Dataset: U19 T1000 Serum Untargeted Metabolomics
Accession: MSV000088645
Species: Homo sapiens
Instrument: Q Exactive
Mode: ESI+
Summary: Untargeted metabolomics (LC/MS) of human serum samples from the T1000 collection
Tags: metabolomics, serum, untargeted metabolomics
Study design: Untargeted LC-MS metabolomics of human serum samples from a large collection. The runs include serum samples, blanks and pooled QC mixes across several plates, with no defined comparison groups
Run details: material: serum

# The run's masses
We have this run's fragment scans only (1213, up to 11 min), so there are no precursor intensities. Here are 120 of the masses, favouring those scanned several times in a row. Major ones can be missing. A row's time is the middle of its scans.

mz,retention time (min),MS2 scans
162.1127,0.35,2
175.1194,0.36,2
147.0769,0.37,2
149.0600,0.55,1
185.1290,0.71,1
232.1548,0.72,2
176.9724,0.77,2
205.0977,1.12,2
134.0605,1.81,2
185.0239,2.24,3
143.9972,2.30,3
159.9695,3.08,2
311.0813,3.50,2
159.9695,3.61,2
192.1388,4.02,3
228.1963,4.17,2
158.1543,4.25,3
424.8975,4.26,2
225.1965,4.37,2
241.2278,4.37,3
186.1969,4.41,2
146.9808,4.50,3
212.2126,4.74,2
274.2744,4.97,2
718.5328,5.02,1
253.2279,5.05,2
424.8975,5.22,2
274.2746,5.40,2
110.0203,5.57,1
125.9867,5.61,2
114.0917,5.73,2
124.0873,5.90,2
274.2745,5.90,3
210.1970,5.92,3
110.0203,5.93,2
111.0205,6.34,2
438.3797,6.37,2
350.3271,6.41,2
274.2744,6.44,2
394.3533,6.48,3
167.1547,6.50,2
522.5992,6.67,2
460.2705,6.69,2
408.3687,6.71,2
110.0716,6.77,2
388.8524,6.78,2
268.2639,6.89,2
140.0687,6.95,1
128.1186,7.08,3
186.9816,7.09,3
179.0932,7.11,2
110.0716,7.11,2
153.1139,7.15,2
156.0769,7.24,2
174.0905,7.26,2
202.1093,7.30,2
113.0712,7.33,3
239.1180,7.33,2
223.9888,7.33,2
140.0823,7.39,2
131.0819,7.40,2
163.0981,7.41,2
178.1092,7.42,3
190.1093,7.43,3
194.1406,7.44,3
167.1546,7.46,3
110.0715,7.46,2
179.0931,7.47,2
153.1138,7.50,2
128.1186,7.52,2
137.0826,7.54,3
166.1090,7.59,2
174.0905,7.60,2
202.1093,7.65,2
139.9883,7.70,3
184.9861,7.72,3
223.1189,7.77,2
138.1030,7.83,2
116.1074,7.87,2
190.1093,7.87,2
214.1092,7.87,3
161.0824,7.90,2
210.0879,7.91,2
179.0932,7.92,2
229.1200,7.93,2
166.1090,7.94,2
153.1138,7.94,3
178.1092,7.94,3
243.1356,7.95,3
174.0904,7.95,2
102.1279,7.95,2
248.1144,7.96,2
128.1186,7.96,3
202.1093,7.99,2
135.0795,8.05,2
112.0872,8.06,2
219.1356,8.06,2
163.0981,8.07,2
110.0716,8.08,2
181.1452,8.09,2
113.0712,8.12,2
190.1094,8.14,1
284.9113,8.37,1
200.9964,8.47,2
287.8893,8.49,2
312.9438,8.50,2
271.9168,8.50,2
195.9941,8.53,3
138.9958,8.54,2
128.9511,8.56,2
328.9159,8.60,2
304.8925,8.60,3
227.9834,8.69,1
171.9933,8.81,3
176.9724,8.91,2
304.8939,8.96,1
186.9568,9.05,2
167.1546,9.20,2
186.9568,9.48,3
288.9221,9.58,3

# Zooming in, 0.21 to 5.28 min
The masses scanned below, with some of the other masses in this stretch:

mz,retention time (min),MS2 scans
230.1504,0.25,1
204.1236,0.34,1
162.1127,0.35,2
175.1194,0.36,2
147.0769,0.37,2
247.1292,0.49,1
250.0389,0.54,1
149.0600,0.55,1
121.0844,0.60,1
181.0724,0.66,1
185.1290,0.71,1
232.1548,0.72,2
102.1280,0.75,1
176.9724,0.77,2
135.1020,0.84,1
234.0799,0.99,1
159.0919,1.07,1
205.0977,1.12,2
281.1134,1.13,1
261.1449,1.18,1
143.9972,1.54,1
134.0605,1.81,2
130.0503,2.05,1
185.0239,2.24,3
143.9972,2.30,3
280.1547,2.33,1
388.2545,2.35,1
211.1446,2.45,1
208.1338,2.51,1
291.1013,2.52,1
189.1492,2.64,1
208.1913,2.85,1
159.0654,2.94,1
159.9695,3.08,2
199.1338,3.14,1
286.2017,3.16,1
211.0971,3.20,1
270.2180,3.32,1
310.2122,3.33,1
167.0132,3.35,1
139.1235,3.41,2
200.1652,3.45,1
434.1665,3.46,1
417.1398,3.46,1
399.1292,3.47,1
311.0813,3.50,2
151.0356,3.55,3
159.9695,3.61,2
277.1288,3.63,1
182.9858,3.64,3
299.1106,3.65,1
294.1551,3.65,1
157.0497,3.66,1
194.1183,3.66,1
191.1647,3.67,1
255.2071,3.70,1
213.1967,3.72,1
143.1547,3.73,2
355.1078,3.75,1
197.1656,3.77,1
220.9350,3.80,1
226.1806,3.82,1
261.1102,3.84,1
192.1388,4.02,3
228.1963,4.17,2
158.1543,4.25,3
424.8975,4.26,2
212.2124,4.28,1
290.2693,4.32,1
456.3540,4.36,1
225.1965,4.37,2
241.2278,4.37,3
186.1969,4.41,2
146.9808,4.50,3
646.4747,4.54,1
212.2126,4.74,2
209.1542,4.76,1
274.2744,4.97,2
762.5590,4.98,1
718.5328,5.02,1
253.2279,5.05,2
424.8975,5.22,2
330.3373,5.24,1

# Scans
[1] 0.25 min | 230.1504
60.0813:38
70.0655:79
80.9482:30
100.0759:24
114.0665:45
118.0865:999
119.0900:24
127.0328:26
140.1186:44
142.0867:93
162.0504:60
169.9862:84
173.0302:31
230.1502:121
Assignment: The ion is C10H20N3O3+. Another ion of the same compound would help confirm this. Estimated probability 0.91.
Fragment ions: 70.0655 C4H8N+; 114.0665 C4H8N3O+; 118.0865 C5H12NO2+; 140.1186 C7H14N3+; 142.0867 C7H12NO2+; 230.1502 C10H20N3O3+ precursor

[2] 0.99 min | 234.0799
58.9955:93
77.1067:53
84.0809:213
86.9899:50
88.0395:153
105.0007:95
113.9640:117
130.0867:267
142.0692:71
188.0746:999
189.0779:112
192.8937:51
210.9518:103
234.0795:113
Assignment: Likely formula C9H15NO4S ([M+H]+, ion C9H16NO4S+). Estimated probability 0.97. Class: Carboxylic acids and derivatives.
Fragment ions: 58.9955 C2H3S+; 84.0809 C5H10N+; 86.9899 C3H3OS+; 88.0395 C3H6NO2+; 105.0007 C3H5O2S+; 113.9640 C3NO2S+; 130.0867 C6H12NO2+; 142.0692 C7H12NS+; 188.0746 C8H14NO2S+; 234.0795 C9H16NO4S+ precursor
Structure candidates for C9H15NO4S [M+H]+, most likely first: CC(C)CC1(C(=O)O)NC(C(=O)O)CS1 (in silico) 16%; other 84%

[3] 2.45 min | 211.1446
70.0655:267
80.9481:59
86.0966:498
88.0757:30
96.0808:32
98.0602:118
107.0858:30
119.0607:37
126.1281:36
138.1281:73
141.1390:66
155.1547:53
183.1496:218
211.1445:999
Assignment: Tentative: Cyclo(proline-leucine) (C11H18N2O2, [M+H]+), CC(C)CC1NC(=O)C2CCCN2C1=O, or a close isomer. Compound class: Organic acids and derivatives / Carboxylic acids and derivatives.
Fragment ions: 70.0655 C4H8N+; 86.0966 C5H12N+; 98.0602 C5H8NO+; 138.1281 C9H16N+; 155.1547 C9H19N2+; 183.1496 C10H19N2O+; 211.1445 C11H19N2O2+ precursor

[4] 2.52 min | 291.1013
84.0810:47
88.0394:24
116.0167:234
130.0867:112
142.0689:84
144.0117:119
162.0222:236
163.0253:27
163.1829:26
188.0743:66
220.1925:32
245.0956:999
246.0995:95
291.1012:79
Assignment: Likely formula C11H18N2O5S ([M+H]+, ion C11H19N2O5S+). Estimated probability 0.94. Class: Carboxylic acids and derivatives.
Fragment ions: 84.0810 C5H10N+; 116.0167 C4H6NOS+; 130.0867 C6H12NO2+; 142.0689 C7H12NS+; 144.0117 C5H6NO2S+; 162.0222 C5H8NO3S+; 188.0743 C8H14NO2S+; 245.0956 C10H17N2O3S+; 291.1012 C11H19N2O5S+ precursor

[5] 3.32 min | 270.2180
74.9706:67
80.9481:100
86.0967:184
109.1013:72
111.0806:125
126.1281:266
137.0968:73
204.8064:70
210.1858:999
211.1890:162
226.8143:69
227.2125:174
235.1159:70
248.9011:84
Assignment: Likely formula C14H27N3O2 ([M+H]+, ion C14H28N3O2+). Estimated probability 0.74.
Fragment ions: 86.0967 C5H12N+; 109.1013 C8H13+; 111.0806 C7H11O+; 126.1281 C8H16N+; 137.0968 C9H13O+; 210.1858 C13H24NO+; 227.2125 C13H27N2O+
Structure candidates for C14H27N3O2 [M+H]+, most likely first: CC(C)C(C(=O)NN)N1CCC2(O)CCCCC2C1 7%; CCCC(C(=O)NN)N1CCC2(O)CCCCC2C1 6%; other 87%

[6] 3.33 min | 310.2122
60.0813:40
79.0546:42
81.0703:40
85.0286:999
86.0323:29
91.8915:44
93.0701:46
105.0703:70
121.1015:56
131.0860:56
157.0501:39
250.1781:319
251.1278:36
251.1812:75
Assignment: By mass alone: 131.0860 C10H11+, 121.1015 C9H13+, 105.0703 C8H9+, 85.0286 C4H5O2+. Formula: undetermined. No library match.

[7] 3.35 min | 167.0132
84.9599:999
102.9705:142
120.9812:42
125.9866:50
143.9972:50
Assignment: Reads as inorganic or metal-containing ion. Estimated probability 0.80.

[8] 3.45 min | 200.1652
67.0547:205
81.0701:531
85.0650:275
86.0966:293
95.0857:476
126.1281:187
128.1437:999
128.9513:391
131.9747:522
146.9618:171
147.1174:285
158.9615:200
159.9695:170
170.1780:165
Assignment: The ion is C11H22NO2+. A better scan would help confirm this. Estimated probability 0.94.
Fragment ions: 67.0547 C5H7+; 81.0701 C6H9+; 85.0650 C5H9O+; 95.0857 C7H11+; 147.1174 C11H15+

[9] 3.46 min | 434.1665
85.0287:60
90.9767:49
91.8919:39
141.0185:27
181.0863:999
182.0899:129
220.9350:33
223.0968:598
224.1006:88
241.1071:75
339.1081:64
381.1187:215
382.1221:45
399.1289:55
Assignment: Likely formula C18H24O11 ([M+NH4]+, ion C18H28NO11+). Estimated probability 0.98.
Fragment ions: 85.0287 C4H5O2+; 181.0863 C10H13O3+; 223.0968 C12H15O4+; 241.1071 C12H17O5+; 339.1081 C16H19O8+; 381.1187 C18H21O9+; 399.1289 C18H23O10+

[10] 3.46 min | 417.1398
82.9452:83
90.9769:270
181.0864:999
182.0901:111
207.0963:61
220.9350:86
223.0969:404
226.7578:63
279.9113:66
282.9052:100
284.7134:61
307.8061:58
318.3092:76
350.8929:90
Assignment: Elutes with scan 9, and the two masses fit one molecule, C18H24O11, as [M+NH4]+ there and [M+H]+ here. So this ion is probably C18H25O11+.
Fragment ions: 181.0864 C10H13O3+; 223.0969 C12H15O4+

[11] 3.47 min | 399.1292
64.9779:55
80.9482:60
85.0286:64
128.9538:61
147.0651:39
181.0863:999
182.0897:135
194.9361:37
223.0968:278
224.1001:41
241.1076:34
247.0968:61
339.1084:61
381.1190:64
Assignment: Elutes with scan 9, and the two masses fit one molecule, C18H24O11, as [M+NH4]+ there and [M+H-H2O]+ here. The ion is then C18H23O10+.
Fragment ions: 85.0286 C4H5O2+; 181.0863 C10H13O3+; 223.0968 C12H15O4+; 247.0968 C14H15O4+; 339.1084 C16H19O8+; 381.1190 C18H21O9+

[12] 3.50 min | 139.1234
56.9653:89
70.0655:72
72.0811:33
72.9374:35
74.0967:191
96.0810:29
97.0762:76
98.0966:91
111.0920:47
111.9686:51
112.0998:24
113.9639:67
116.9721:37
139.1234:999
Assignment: Best ion formula, uncertain: C8H15N2+. This spectrum alone may not be enough to confirm it. Estimated probability 0.83.
Fragment ions: 70.0655 C4H8N+; 72.0811 C4H10N+; 74.0967 C4H12N+; 96.0810 C6H10N+; 97.0762 C5H9N2+; 98.0966 C6H12N+; 111.0920 C6H11N2+; 139.1234 C8H15N2+ precursor

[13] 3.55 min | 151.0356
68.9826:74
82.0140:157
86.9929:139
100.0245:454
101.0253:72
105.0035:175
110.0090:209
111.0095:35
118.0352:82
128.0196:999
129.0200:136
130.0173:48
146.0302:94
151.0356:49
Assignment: Reads as magnesium adduct ion (MgC5H7N2O2+). Estimated probability 0.79.

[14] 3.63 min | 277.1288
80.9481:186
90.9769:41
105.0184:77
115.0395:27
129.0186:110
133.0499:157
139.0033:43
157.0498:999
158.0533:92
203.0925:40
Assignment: Triethyl citrate, C12H20O7, [M+H]+, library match (level 2). SMILES O=C(CC(O)(CC(=O)OCC)C(=O)OCC)OCC. (Carboxylic acids and derivatives).
Fragment ions: 105.0184 C3H5O4+; 115.0395 C5H7O3+; 129.0186 C5H5O4+; 133.0499 C5H9O4+; 157.0498 C7H9O4+; 203.0925 C9H15O5+

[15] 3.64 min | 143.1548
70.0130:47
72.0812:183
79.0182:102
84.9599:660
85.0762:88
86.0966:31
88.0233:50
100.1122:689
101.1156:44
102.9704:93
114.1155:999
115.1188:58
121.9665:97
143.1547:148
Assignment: Likely formula C8H18N2 ([M+H]+, ion C8H19N2+). Estimated probability 0.75.
Fragment ions: 72.0812 C4H10N+; 85.0762 C4H9N2+; 100.1122 C6H14N+; 143.1547 C8H19N2+ precursor

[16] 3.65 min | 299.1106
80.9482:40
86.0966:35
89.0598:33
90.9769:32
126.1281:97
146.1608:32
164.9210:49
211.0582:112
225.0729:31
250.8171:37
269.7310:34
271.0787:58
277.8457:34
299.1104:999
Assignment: Appears at about the same time as scan 14, and together they fit one molecule, C12H20O7, as [M+H]+ there and [M+Na]+ here. Going by this scan only: Losses from the precursor: C2H4 to 271.0787. By mass alone: 89.0598 C4H9O2+, 86.0966 C5H12N+. Formula: undetermined. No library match.

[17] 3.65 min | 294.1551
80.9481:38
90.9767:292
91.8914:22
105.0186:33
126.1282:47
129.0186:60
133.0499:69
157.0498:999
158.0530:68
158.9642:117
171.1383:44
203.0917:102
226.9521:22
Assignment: Appears at about the same time as scan 14, and the two masses fit one molecule, C12H20O7, as [M+H]+ there and [M+NH4]+ here. Likely Triethyl citrate, CCOC(=O)CC(O)(CC(=O)OCC)C(=O)OCC (C12H20O7, [M+NH4]+). Estimated probability 0.89. Class: Carboxylic acids and derivatives.
Fragment ions: 129.0186 C5H5O4+; 133.0499 C5H9O4+; 157.0498 C7H9O4+; 171.1383 C10H19O2+; 203.0917 C9H15O5+
Structure candidates for C12H20O7 [M+NH4]+, most likely first: Triethyl citrate, CCOC(=O)CC(O)(CC(=O)OCC)C(=O)OCC 89%; other 11%

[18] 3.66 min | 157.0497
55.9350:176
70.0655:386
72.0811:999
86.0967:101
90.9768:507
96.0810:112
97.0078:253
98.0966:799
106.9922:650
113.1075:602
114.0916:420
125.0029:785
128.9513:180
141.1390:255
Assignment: Formula: undetermined. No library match.

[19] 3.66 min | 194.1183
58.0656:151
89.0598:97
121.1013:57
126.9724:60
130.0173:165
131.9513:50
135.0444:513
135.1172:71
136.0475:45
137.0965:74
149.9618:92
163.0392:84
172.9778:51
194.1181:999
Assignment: Best ion formula, uncertain: C11H16NO2+. Estimated probability 0.62.
Fragment ions: 58.0656 C3H8N+; 121.1013 C9H13+; 135.0444 C8H7O2+; 135.1172 C10H15+; 137.0965 C9H13O+; 194.1181 C11H16NO2+ precursor
Structure candidates, most likely first: (3-carboxyphenyl)methyl-trimethylazanium, C[N+](C)(C)Cc1cccc(C(=O)O)c1 as [M]+ 34%; (4-carboxyphenyl)methyl-trimethylazanium, C[N+](C)(C)Cc1ccc(C(=O)O)cc1 as [M]+ 12%; 1,3-Benzodioxolylbutanamine, CCC(N)Cc1ccc2c(c1)OCO2 as [M+H]+ 5%; other 49%

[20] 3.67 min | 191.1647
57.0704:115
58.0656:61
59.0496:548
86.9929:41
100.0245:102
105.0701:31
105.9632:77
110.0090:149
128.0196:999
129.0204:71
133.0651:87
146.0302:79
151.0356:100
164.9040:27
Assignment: Likely formula C10H22O3 ([M+H]+, ion C10H23O3+). Some main peaks are unassigned, so the spectrum may be mixed.

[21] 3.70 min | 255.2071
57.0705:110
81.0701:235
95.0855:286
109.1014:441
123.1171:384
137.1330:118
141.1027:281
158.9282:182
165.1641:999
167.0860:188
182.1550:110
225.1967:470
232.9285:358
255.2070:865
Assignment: Best ion formula, uncertain: C14H27N2O2+. Estimated probability 0.85.
Fragment ions: 57.0705 C4H9+; 81.0701 C6H9+; 95.0855 C7H11+; 109.1014 C8H13+; 123.1171 C9H15+; 137.1330 C10H17+; 141.1027 C7H13N2O+; 165.1641 C12H21+; 182.1550 C11H20NO+; 225.1967 C13H25N2O+; 255.2070 C14H27N2O2+ precursor

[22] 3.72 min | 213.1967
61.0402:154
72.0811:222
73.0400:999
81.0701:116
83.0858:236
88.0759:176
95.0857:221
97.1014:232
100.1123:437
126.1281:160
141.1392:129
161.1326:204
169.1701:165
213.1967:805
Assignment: Likely formula C12H24N2O ([M+H]+, ion C12H25N2O+). Estimated probability 0.86.
Fragment ions: 72.0811 C4H10N+; 73.0400 C2H5N2O+; 81.0701 C6H9+; 83.0858 C6H11+; 88.0759 C4H10NO+; 95.0857 C7H11+; 97.1014 C7H13+; 100.1123 C6H14N+; 126.1281 C8H16N+; 141.1392 C8H17N2+; 169.1701 C10H21N2+; 213.1967 C12H25N2O+ precursor

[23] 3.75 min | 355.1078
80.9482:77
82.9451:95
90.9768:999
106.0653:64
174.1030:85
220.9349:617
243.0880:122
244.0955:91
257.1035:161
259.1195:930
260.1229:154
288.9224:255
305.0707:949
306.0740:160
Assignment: The ion is C14H19N4O5S+. A better scan would help confirm this.

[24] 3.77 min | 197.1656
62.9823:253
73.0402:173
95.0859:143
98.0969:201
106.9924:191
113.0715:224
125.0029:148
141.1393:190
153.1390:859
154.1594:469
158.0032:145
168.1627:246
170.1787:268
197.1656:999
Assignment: Best ion formula, uncertain: C11H21N2O+. Estimated probability 0.70.
Fragment ions: 73.0402 C2H5N2O+; 95.0859 C7H11+; 98.0969 C6H12N+; 113.0715 C5H9N2O+; 141.1393 C8H17N2+; 153.1390 C9H17N2+; 154.1594 C10H20N+; 197.1656 C11H21N2O+ precursor
Structure candidates for C11H20N2O [M+H]+, most likely first: CC(C)=CCCC(C)=CCNC(N)=O (in silico) 15%; other 85%

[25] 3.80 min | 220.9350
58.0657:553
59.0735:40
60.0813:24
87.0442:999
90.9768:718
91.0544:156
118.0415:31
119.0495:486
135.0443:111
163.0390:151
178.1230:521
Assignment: Formula: undetermined. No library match.

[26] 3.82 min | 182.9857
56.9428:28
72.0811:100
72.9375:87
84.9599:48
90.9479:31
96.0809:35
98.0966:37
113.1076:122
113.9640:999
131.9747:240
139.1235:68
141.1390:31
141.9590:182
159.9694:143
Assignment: Reads as inorganic or metal-containing ion. Estimated probability 0.80.

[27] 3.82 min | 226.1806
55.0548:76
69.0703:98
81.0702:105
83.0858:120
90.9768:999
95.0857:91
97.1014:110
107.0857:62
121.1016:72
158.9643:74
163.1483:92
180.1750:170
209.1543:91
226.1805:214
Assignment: Best ion formula, uncertain: C13H24NO2+. Some main peaks are unassigned, so the spectrum may be mixed.

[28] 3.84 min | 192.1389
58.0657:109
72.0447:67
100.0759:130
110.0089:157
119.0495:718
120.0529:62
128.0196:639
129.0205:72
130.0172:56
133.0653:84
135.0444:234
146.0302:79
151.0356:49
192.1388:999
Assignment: Likely DEET, CCN(CC)C(=O)c1cccc(C)c1 (C12H17NO, [M+H]+).

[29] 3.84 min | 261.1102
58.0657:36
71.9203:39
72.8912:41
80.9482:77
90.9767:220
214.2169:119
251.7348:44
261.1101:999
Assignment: The ion is C13H18NaO4+. Another ion of the same compound would help confirm this.

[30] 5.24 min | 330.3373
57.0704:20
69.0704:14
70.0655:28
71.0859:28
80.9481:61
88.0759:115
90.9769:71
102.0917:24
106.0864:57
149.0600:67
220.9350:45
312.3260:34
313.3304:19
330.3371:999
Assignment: The ion is C20H44NO2+. Estimated probability 1.00. Class: Fatty Acyls.
Fragment ions: 57.0704 C4H9+; 69.0704 C5H9+; 71.0859 C5H11+; 312.3260 C20H42NO+; 330.3371 C20H44NO2+ precursor

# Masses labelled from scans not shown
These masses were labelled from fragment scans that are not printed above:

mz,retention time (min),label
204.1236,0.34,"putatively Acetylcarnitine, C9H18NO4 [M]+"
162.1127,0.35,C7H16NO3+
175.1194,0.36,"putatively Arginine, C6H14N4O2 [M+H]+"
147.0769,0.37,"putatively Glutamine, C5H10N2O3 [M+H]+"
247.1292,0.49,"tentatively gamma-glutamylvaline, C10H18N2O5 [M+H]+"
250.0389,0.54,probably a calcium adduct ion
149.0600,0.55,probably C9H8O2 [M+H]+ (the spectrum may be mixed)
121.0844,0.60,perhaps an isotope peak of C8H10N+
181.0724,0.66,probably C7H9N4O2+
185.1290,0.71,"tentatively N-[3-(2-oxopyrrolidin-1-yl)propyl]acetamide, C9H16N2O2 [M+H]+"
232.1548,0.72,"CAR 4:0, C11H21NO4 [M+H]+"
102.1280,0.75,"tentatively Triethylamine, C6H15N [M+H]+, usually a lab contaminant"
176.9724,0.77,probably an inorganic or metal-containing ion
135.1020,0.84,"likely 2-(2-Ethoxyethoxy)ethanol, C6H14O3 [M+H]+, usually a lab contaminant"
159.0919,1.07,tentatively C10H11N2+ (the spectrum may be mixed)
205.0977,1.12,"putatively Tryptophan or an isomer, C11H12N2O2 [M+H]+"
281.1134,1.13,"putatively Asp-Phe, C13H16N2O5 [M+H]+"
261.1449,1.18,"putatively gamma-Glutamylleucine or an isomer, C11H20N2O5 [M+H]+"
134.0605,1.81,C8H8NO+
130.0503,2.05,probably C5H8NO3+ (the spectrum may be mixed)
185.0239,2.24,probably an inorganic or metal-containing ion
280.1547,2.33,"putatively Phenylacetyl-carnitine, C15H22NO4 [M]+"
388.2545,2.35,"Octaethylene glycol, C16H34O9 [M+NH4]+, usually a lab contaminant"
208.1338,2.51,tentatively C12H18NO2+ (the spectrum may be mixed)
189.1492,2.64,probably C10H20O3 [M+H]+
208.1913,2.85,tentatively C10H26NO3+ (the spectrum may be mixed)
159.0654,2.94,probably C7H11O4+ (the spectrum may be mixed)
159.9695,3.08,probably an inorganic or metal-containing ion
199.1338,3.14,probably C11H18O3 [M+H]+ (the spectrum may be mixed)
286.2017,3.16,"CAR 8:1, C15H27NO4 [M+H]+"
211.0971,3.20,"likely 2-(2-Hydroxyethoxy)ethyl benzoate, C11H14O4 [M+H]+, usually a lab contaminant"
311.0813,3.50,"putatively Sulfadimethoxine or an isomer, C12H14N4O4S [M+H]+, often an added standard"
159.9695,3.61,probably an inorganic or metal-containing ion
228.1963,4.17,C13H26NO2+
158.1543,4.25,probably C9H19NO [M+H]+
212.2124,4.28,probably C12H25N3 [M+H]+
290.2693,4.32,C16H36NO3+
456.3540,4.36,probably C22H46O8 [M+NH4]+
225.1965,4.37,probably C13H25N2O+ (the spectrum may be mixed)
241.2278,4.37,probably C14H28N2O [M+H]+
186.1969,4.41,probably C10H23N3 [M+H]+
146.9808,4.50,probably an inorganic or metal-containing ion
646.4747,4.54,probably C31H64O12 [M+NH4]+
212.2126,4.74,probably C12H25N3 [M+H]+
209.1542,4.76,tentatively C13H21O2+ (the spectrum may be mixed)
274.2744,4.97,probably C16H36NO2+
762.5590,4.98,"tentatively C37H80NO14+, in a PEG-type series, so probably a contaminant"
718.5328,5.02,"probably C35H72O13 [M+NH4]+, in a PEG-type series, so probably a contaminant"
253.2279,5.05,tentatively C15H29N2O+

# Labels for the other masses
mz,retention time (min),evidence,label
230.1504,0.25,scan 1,probably C10H20N3O3+
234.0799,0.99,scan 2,probably C9H15NO4S [M+H]+
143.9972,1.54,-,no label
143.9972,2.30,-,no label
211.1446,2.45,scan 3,"tentatively Cyclo(proline-leucine) or an isomer, C11H18N2O2 [M+H]+"
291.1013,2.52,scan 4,probably C11H18N2O5S [M+H]+
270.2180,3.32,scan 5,probably C14H27N3O2 [M+H]+
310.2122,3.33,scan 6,no label
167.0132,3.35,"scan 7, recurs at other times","probably an inorganic or metal-containing ion (perhaps background, or a peak's tail)"
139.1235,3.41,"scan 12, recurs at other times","tentatively C8H15N2+ (perhaps background, or a peak's tail)"
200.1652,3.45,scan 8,probably C11H22NO2+
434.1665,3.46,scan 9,probably C18H24O11 [M+NH4]+
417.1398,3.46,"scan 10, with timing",probably [M+H]+ of the molecule that gives 434.1665 (C18H24O11)
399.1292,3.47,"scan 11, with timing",probably [M+H-H2O]+ of the molecule that gives 434.1665 (C18H24O11)
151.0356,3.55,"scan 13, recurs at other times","probably a magnesium adduct ion (perhaps background, or a peak's tail)"
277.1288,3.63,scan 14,"putatively Triethyl citrate, C12H20O7 [M+H]+, usually a lab contaminant"
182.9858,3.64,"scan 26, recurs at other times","probably an inorganic or metal-containing ion (perhaps background, or a peak's tail)"
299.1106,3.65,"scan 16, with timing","probably [M+Na]+ of the molecule that gives 277.1288 (putatively Triethyl citrate), usually a lab contaminant"
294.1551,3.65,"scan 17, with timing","probably [M+NH4]+ of the molecule that gives 277.1288 (putatively Triethyl citrate), usually a lab contaminant"
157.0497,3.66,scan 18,no label
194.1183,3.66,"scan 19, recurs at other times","tentatively C11H16NO2+ (perhaps background, or a peak's tail)"
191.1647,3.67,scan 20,probably C10H22O3 [M+H]+ (the spectrum may be mixed)
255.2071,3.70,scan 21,tentatively C14H27N2O2+
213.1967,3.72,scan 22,probably C12H24N2O [M+H]+
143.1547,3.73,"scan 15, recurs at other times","probably C8H18N2 [M+H]+ (perhaps background, or a peak's tail)"
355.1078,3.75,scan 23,probably C14H19N4O5S+
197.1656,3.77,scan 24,tentatively C11H21N2O+
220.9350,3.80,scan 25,no label
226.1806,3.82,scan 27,tentatively C13H24NO2+ (the spectrum may be mixed)
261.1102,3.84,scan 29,probably C13H18NaO4+
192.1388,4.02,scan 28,"likely DEET, C12H17NO [M+H]+"
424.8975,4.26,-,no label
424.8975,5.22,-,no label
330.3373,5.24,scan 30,C20H44NO2+

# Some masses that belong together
- At 3.46 min, 3 masses probably come from one molecule, C18H24O11: 434.1665 [M+NH4]+, 417.1398 [M+H]+ and 399.1292 [M+H-H2O]+.
- At 3.63 min, 3 masses probably come from one molecule, putatively Triethyl citrate (C12H20O7), usually a lab contaminant: 277.1288 [M+H]+, 299.1106 [M+Na]+ and 294.1551 [M+NH4]+.